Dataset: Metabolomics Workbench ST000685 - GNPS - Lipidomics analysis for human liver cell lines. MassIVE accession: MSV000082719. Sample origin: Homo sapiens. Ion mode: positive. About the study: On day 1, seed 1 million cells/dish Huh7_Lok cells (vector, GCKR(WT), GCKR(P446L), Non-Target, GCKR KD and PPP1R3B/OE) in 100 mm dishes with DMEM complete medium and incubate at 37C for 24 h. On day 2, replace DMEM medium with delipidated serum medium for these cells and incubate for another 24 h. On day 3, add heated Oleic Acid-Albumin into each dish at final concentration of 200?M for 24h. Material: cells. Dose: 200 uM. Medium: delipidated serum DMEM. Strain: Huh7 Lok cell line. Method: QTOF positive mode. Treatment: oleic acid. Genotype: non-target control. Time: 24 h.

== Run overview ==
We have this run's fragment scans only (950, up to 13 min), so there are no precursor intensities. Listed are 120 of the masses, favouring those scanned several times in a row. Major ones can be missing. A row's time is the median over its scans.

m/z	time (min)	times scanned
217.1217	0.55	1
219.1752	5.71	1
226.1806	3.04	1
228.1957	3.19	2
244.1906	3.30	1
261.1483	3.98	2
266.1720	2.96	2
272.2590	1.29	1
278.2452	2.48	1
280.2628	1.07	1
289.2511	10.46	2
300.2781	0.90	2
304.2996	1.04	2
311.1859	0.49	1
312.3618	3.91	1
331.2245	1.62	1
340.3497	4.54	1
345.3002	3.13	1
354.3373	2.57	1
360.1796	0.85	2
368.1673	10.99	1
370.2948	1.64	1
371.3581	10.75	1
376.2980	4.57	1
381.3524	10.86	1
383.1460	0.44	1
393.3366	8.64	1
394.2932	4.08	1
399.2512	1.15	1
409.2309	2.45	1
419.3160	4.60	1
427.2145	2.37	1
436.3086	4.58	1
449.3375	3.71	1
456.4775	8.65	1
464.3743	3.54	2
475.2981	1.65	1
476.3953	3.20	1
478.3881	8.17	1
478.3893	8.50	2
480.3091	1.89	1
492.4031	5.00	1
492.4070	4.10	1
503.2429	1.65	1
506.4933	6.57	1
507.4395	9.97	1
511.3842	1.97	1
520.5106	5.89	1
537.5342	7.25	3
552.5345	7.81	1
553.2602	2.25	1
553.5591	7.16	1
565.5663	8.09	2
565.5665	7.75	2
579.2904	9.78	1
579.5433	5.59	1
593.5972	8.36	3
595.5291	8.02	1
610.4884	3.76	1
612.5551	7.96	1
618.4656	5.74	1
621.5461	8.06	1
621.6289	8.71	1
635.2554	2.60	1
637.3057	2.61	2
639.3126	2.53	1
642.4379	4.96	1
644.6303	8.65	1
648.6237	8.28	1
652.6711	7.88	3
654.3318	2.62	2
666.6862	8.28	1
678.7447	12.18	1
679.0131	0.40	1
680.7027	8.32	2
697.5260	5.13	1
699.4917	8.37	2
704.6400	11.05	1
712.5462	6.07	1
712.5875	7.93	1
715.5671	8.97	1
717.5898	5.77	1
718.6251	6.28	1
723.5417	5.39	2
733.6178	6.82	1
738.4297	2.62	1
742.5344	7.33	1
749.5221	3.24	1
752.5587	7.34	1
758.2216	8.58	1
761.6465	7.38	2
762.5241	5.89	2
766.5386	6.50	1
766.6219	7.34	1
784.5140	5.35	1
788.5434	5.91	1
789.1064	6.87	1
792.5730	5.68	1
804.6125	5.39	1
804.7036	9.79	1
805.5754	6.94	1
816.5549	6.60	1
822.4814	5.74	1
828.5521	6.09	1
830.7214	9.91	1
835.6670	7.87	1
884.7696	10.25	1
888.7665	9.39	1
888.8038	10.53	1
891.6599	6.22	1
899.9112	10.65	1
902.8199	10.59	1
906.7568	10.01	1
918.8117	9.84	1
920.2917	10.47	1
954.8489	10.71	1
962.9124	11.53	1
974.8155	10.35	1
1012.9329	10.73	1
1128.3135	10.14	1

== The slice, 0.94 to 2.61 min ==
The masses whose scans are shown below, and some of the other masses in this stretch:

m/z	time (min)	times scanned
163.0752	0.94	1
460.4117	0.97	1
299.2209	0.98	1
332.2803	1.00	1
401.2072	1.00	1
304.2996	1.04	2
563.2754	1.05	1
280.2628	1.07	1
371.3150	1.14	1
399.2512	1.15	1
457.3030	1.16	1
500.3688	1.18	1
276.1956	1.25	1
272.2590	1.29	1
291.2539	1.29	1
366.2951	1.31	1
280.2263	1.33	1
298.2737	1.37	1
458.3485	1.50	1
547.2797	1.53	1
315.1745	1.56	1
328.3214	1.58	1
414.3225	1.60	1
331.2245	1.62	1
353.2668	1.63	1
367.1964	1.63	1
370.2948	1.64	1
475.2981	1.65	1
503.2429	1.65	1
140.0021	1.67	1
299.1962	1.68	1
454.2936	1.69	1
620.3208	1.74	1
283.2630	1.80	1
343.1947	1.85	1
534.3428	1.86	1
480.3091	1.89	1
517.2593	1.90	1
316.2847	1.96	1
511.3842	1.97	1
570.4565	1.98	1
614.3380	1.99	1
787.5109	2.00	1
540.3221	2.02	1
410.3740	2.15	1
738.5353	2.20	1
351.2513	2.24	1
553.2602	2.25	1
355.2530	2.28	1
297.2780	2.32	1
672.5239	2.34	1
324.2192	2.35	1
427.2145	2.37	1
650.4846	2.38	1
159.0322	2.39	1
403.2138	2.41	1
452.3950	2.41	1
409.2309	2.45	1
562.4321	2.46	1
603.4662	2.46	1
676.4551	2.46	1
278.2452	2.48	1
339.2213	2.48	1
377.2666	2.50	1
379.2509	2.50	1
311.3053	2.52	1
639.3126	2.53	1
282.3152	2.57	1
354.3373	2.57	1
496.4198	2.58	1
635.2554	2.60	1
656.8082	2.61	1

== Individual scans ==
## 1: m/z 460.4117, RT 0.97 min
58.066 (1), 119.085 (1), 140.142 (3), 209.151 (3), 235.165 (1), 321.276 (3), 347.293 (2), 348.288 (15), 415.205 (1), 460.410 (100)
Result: By mass alone: 140.142 C9H18N+, 119.085 C9H11+. Formula: undetermined. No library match.

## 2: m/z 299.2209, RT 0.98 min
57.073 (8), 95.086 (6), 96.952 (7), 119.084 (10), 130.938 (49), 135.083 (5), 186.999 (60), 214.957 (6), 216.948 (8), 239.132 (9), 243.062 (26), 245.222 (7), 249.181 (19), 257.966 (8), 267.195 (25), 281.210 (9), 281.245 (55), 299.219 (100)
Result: Precursor loses H2O to 281.210. Formula: undetermined. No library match.

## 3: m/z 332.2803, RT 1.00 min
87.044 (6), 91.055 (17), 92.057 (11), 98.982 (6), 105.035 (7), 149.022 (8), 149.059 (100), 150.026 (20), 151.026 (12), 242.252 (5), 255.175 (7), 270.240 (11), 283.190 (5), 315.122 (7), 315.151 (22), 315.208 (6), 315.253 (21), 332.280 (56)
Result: Best ion formula, uncertain: C18H38NO4+. The call may need more than this one scan.

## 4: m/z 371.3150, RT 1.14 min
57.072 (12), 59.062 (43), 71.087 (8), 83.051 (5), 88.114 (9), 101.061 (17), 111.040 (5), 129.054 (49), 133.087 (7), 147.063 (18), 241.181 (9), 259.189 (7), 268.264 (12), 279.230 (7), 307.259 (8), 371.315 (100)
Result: Best ion formula, uncertain: C22H43O4+. This scan alone may not settle the call.

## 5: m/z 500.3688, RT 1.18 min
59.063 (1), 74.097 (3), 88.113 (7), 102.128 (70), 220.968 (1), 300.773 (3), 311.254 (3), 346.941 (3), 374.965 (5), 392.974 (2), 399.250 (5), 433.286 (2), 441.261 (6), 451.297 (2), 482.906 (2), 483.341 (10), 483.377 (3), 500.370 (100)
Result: Precursor loses NH3 to 483.341. Ranked ion formulas (unconfirmed): C26H50N3O6+, score 0.58. Assuming C26H50N3O6+: fragment formulas: 483.341 C26H47N2O6+, 399.250 C20H35N2O6+, 102.128 C6H16N+, 88.113 C5H14N+. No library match.

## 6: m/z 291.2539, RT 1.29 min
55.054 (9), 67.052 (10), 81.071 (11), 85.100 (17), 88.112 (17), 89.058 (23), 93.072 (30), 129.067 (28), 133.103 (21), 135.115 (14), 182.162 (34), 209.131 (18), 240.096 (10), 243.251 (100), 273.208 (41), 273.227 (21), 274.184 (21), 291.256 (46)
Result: By mass alone: 89.058 C4H9O2+, 88.112 C5H14N+, 85.100 C6H13+, 55.054 C4H7+. Commonly read as 89.058 (polyethylene glycol unit), though other structures fit. Formula: undetermined. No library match.

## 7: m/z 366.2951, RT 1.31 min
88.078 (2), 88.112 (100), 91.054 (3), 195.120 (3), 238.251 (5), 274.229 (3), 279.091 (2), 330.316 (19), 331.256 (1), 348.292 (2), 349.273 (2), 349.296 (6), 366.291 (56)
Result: Precursor loses HCl to 330.316. By mass alone: 88.112 C5H14N+. Formula: undetermined. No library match.

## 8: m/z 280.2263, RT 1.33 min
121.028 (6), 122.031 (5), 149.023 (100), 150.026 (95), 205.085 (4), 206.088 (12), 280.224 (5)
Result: Best ion formula, uncertain: C15H31NNaO2+. This ion alone may not settle the call. Some main peaks are unassigned, so the spectrum may be mixed.

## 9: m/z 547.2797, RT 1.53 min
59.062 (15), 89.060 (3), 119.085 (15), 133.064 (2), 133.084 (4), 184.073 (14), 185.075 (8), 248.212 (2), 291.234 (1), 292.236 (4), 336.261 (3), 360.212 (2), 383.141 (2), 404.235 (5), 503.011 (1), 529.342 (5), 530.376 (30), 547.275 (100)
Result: By mass alone: 119.085 C9H11+, 89.060 C4H9O2+. Formula: undetermined. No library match.

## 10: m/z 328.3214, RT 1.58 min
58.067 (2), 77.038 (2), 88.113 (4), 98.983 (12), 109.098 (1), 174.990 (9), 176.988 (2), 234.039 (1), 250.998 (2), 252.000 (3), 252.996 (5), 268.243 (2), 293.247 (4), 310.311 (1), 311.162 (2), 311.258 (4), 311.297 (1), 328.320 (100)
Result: Ion formula C20H42NO2+; adduct and structure open.

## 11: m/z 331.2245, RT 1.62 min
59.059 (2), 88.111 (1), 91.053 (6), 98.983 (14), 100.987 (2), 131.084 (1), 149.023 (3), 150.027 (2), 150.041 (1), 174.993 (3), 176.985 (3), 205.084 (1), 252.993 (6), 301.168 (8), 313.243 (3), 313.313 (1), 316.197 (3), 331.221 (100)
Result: Best ion formula, uncertain: C19H32NaO3+. This ion alone may not settle the call.

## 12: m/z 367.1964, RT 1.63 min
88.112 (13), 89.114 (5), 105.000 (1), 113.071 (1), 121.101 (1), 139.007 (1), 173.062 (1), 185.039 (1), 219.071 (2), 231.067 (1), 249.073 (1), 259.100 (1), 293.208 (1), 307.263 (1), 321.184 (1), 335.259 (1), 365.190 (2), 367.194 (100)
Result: By mass alone: 121.101 C9H13+, 113.071 C5H9N2O+, 88.112 C5H14N+. Formula: undetermined. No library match.

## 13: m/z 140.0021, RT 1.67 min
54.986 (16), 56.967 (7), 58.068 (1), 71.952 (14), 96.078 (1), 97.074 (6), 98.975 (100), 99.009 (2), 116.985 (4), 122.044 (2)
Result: Reads as inorganic or metal-containing ion. (p = 0.80)

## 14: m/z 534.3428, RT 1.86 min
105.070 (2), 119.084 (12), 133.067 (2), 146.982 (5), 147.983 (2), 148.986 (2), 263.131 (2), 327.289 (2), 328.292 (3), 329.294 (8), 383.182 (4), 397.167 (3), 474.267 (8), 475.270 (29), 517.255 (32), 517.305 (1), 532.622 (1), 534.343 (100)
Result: By mass alone: 119.084 C9H11+, 105.070 C8H9+. Formula: undetermined. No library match.

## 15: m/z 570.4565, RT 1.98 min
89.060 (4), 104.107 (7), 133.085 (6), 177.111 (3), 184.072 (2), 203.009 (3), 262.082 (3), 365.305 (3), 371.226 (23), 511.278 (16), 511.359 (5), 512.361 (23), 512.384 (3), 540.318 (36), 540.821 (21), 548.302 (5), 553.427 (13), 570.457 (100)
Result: Best ion formula, uncertain: C29H64NO9+. This scan alone may not settle the call.

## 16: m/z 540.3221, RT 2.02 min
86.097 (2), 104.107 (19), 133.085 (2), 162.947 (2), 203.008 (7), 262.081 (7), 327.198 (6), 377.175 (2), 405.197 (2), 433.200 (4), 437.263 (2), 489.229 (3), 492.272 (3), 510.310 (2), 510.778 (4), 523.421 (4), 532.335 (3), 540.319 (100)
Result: Precursor loses CH2O to 510.310. By mass alone: 104.107 C5H14NO+, 86.097 C5H12N+. Commonly read as 104.107 (choline), though other structures fit. Formula: undetermined. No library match.

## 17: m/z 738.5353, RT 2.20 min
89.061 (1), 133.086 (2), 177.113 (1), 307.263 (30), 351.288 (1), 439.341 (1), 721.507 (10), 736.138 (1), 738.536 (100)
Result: [M+NH4]+ of C38H72O12; probably CCCCCC=CCC=CCCCCCCCC(=O)OCCOCCOCCOCCOCCOCCOCCOCCOCCOCCO or a near isomer. (p = 0.75).
Fragment ions:
738.536 precursor
721.507 C38H73O12+
307.263 C20H35O2+
133.086 C6H13O3+

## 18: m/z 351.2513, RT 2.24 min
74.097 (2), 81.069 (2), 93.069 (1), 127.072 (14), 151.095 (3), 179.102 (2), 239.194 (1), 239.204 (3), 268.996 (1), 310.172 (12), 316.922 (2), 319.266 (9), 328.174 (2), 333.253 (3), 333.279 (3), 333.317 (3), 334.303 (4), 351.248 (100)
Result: Best ion formula, uncertain: C19H36NaO4+. This ion alone may not settle the call.

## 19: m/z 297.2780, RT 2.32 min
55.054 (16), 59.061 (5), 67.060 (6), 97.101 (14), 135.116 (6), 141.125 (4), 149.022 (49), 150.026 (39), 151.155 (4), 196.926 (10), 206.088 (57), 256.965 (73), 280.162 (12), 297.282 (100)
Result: By mass alone: 97.101 C7H13+, 55.054 C4H7+. Formula: undetermined. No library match.

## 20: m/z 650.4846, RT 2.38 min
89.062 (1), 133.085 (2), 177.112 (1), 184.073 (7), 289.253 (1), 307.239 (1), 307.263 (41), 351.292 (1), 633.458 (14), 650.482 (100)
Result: Likely formula C34H64O10 ([M+NH4]+, ion C34H68NO10+). (p = 0.80).
Fragment ions:
650.482 precursor
633.458 C34H65O10+
307.263 C20H35O2+
Structure candidates for C34H64O10 [M+NH4]+, most likely first:
CCCCCC=CCC=CCCCCCCCC(=O)OCCOCCOCCOCCOCCOCCOCCOCCO (in silico): 0.19
something else: 0.81

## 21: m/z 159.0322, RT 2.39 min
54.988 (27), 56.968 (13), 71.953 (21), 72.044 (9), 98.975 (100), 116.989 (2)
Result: Reads as inorganic or metal-containing ion. (p = 0.80)

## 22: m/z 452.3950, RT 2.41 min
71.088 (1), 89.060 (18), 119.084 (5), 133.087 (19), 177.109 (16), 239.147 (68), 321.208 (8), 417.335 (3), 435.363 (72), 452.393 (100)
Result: Ion formula C24H54NO6+; adduct and structure open. (p = 0.97). Likely class: Organooxygen compounds. This scan alone may not settle the call.
Fragment ions:
452.393 precursor
239.147 C10H23O6+

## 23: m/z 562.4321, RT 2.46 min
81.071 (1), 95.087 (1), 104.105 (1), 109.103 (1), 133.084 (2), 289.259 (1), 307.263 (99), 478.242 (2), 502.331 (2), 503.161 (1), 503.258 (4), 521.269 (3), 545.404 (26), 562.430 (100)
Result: [M+NH4]+ of C30H56O8; a weak lead is CCCCCC=CCC=CCCCCCCCC(=O)OCCOCCOCCOCCOCCOCCO or something close to it. (p = 0.64). Likely class: Fatty Acyls.
Fragment ions:
562.430 precursor
545.404 C30H57O8+
307.263 C20H35O2+

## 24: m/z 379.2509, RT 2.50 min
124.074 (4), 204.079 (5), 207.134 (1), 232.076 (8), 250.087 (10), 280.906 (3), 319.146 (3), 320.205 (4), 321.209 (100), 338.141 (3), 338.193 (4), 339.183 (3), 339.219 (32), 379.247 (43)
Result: Ranked ion formulas (unconfirmed): C22H36ClN2O+, score 0.15. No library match.

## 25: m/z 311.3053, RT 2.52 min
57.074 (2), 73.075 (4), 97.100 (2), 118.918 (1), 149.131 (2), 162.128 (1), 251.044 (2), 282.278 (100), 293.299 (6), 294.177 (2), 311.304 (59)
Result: Best ion formula, uncertain: C19H39N2O+. (p = 0.73).
Fragment ions:
311.304 precursor
282.278 C18H36NO+

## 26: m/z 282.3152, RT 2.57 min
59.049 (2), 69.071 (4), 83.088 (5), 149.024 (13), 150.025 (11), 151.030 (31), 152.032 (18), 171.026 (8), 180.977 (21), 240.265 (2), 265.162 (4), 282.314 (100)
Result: By mass alone: 69.071 C5H9+, 59.049 C3H7O+. Formula: undetermined. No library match.

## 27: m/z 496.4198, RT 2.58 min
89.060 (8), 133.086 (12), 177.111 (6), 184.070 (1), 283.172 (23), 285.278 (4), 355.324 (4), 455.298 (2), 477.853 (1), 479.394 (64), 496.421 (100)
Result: [M+NH4]+ of C26H54O7; a weak lead is 3,6,9,12,15,18-Hexaoxadotriacontan-1-ol, CCCCCCCCCCCCCCOCCOCCOCCOCCOCCOCCO or something close to it. (p = 0.68). Likely class: Organooxygen compounds.
Fragment ions:
496.421 precursor
479.394 C26H55O7+

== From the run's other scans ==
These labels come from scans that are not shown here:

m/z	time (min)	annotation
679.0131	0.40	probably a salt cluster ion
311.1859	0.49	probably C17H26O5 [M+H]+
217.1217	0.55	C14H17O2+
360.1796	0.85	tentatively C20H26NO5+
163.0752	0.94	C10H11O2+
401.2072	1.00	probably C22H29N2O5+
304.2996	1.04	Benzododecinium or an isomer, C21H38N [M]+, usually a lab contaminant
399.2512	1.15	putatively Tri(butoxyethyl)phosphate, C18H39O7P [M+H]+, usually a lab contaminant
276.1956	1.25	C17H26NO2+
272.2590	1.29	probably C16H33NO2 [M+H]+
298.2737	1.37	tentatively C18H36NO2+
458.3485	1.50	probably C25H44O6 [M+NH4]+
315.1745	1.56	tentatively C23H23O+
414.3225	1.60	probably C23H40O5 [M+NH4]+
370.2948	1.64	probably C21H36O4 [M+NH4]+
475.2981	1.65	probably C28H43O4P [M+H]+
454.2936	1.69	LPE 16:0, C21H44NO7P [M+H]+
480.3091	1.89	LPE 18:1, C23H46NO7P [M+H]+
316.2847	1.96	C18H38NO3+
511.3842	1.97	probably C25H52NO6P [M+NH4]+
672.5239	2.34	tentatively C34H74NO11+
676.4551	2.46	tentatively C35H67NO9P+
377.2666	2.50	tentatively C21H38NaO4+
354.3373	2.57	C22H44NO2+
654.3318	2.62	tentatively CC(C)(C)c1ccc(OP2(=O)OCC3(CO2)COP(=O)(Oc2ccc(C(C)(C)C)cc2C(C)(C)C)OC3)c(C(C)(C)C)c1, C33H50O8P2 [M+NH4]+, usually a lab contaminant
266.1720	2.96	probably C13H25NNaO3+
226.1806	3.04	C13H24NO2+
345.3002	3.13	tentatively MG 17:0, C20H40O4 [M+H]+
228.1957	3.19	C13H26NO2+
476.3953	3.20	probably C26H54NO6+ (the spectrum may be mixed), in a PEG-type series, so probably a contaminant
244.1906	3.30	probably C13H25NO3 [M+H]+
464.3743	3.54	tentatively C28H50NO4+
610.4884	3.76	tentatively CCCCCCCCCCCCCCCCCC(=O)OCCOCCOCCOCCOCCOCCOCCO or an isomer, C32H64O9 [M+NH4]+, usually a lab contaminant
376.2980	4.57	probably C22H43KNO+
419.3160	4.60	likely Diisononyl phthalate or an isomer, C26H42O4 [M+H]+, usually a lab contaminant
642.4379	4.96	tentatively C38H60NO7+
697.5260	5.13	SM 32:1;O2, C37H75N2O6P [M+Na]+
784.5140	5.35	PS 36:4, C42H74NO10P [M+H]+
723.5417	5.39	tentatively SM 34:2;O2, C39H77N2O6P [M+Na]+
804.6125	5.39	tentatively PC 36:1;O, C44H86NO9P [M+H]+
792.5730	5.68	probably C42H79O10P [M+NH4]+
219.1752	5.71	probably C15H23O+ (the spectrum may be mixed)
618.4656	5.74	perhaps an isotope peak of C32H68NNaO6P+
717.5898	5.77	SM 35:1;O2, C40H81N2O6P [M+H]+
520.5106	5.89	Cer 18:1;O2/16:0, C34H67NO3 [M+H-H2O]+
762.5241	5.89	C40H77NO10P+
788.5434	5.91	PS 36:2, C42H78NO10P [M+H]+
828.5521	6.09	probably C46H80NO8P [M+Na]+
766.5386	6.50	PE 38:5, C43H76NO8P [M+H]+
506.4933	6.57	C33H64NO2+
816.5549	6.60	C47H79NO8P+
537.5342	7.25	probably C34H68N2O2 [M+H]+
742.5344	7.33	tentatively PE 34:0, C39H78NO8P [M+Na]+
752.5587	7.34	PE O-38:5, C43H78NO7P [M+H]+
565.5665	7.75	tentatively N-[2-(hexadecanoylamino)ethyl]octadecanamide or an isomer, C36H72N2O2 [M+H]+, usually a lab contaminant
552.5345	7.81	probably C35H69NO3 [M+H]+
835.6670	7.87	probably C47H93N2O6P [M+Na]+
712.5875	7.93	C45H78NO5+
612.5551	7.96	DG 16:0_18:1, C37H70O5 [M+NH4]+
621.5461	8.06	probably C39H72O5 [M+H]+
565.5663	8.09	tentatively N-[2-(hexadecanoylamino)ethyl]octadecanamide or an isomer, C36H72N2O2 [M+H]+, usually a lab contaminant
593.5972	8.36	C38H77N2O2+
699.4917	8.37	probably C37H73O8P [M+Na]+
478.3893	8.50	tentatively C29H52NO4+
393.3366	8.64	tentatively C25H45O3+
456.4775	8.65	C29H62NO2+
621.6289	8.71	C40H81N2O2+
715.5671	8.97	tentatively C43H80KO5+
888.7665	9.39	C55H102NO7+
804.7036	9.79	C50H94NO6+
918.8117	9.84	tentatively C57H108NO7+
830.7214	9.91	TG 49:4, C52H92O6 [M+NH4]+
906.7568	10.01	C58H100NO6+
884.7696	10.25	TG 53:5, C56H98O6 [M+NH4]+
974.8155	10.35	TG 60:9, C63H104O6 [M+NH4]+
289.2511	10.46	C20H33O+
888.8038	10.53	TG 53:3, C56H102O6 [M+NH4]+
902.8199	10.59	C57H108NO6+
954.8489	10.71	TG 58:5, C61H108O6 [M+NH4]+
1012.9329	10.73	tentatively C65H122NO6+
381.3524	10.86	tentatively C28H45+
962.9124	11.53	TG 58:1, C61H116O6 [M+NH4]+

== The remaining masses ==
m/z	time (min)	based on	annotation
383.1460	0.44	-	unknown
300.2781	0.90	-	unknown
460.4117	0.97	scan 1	unknown
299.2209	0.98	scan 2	unknown
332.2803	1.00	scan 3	tentatively C18H38NO4+
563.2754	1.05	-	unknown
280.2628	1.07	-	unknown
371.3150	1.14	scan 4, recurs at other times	tentatively C22H43O4+ (perhaps background, or a peak's tail)
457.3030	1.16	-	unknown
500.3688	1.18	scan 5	unknown
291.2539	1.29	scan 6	unknown
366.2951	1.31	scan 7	unknown
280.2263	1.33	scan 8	tentatively C15H31NNaO2+ (the spectrum may be mixed)
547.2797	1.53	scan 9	unknown
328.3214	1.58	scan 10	probably C20H42NO2+
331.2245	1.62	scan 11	tentatively C19H32NaO3+
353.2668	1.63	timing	probably [M+H]+ of the molecule that gives 370.2948 (C21H36O4)
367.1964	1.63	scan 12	unknown
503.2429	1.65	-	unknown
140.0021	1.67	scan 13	probably an inorganic or metal-containing ion
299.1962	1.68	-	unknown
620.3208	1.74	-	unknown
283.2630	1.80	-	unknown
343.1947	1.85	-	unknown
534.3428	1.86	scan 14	unknown
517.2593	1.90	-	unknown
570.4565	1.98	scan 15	tentatively C29H64NO9+
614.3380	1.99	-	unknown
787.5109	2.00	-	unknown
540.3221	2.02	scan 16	unknown
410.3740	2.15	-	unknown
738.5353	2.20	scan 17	likely CCCCCC=CCC=CCCCCCCCC(=O)OCCOCCOCCOCCOCCOCCOCCOCCOCCOCCO or an isomer, C38H72O12 [M+NH4]+, usually a lab contaminant
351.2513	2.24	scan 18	tentatively C19H36NaO4+
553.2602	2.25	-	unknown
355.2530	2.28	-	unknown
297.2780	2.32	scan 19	unknown
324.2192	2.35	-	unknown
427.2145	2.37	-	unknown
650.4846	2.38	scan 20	probably C34H64O10 [M+NH4]+
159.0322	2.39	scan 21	probably an inorganic or metal-containing ion
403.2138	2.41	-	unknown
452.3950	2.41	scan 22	probably C24H54NO6+
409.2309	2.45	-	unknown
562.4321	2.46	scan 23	tentatively CCCCCC=CCC=CCCCCCCCC(=O)OCCOCCOCCOCCOCCOCCO or an isomer, C30H56O8 [M+NH4]+, usually a lab contaminant
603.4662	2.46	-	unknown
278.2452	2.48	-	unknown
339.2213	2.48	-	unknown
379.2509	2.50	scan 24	unknown
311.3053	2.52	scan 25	tentatively C19H39N2O+
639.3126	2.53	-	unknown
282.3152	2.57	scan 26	unknown
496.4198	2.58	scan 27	tentatively 3,6,9,12,15,18-Hexaoxadotriacontan-1-ol or an isomer, C26H54O7 [M+NH4]+, usually a lab contaminant
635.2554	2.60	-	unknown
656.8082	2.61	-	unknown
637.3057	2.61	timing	probably [M+H]+ of the molecule that gives 654.3318 (C33H50O8P2), usually a lab contaminant
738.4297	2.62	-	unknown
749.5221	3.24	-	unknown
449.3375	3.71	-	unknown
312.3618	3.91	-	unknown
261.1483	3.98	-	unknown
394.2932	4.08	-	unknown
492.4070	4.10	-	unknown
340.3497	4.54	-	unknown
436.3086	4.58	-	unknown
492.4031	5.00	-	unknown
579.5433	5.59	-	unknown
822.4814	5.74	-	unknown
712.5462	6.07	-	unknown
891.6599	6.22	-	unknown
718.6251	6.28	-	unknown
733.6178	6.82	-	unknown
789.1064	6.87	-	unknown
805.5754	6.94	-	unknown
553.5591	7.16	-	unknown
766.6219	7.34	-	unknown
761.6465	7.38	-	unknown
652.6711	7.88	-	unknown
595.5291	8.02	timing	probably [M+H]+ of the molecule that gives 612.5551 (DG 16:0_18:1)
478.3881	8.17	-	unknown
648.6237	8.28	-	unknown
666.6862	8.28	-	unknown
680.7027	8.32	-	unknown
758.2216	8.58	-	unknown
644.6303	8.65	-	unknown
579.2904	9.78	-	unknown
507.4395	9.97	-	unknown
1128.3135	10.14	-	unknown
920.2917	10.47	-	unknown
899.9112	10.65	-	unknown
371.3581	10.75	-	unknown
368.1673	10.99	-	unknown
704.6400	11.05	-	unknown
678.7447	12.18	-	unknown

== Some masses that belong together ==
- At 1.64 min, 2 masses probably come from one molecule, C21H36O4: 370.2948 [M+NH4]+ and 353.2668 [M+H]+.
- At 2.62 min, 2 masses probably come from one molecule, tentatively CC(C)(C)c1ccc(OP2(=O)OCC3(CO2)COP(=O)(Oc2ccc(C(C)(C)C)cc2C(C)(C)C)OC3)c(C(C)(C)C)c1 (C33H50O8P2), usually a lab contaminant: 654.3318 [M+NH4]+ and 637.3057 [M+H]+.
- At 7.96 min, 2 masses probably come from one molecule, DG 16:0_18:1 (C37H70O5): 612.5551 [M+NH4]+ and 595.5291 [M+H]+.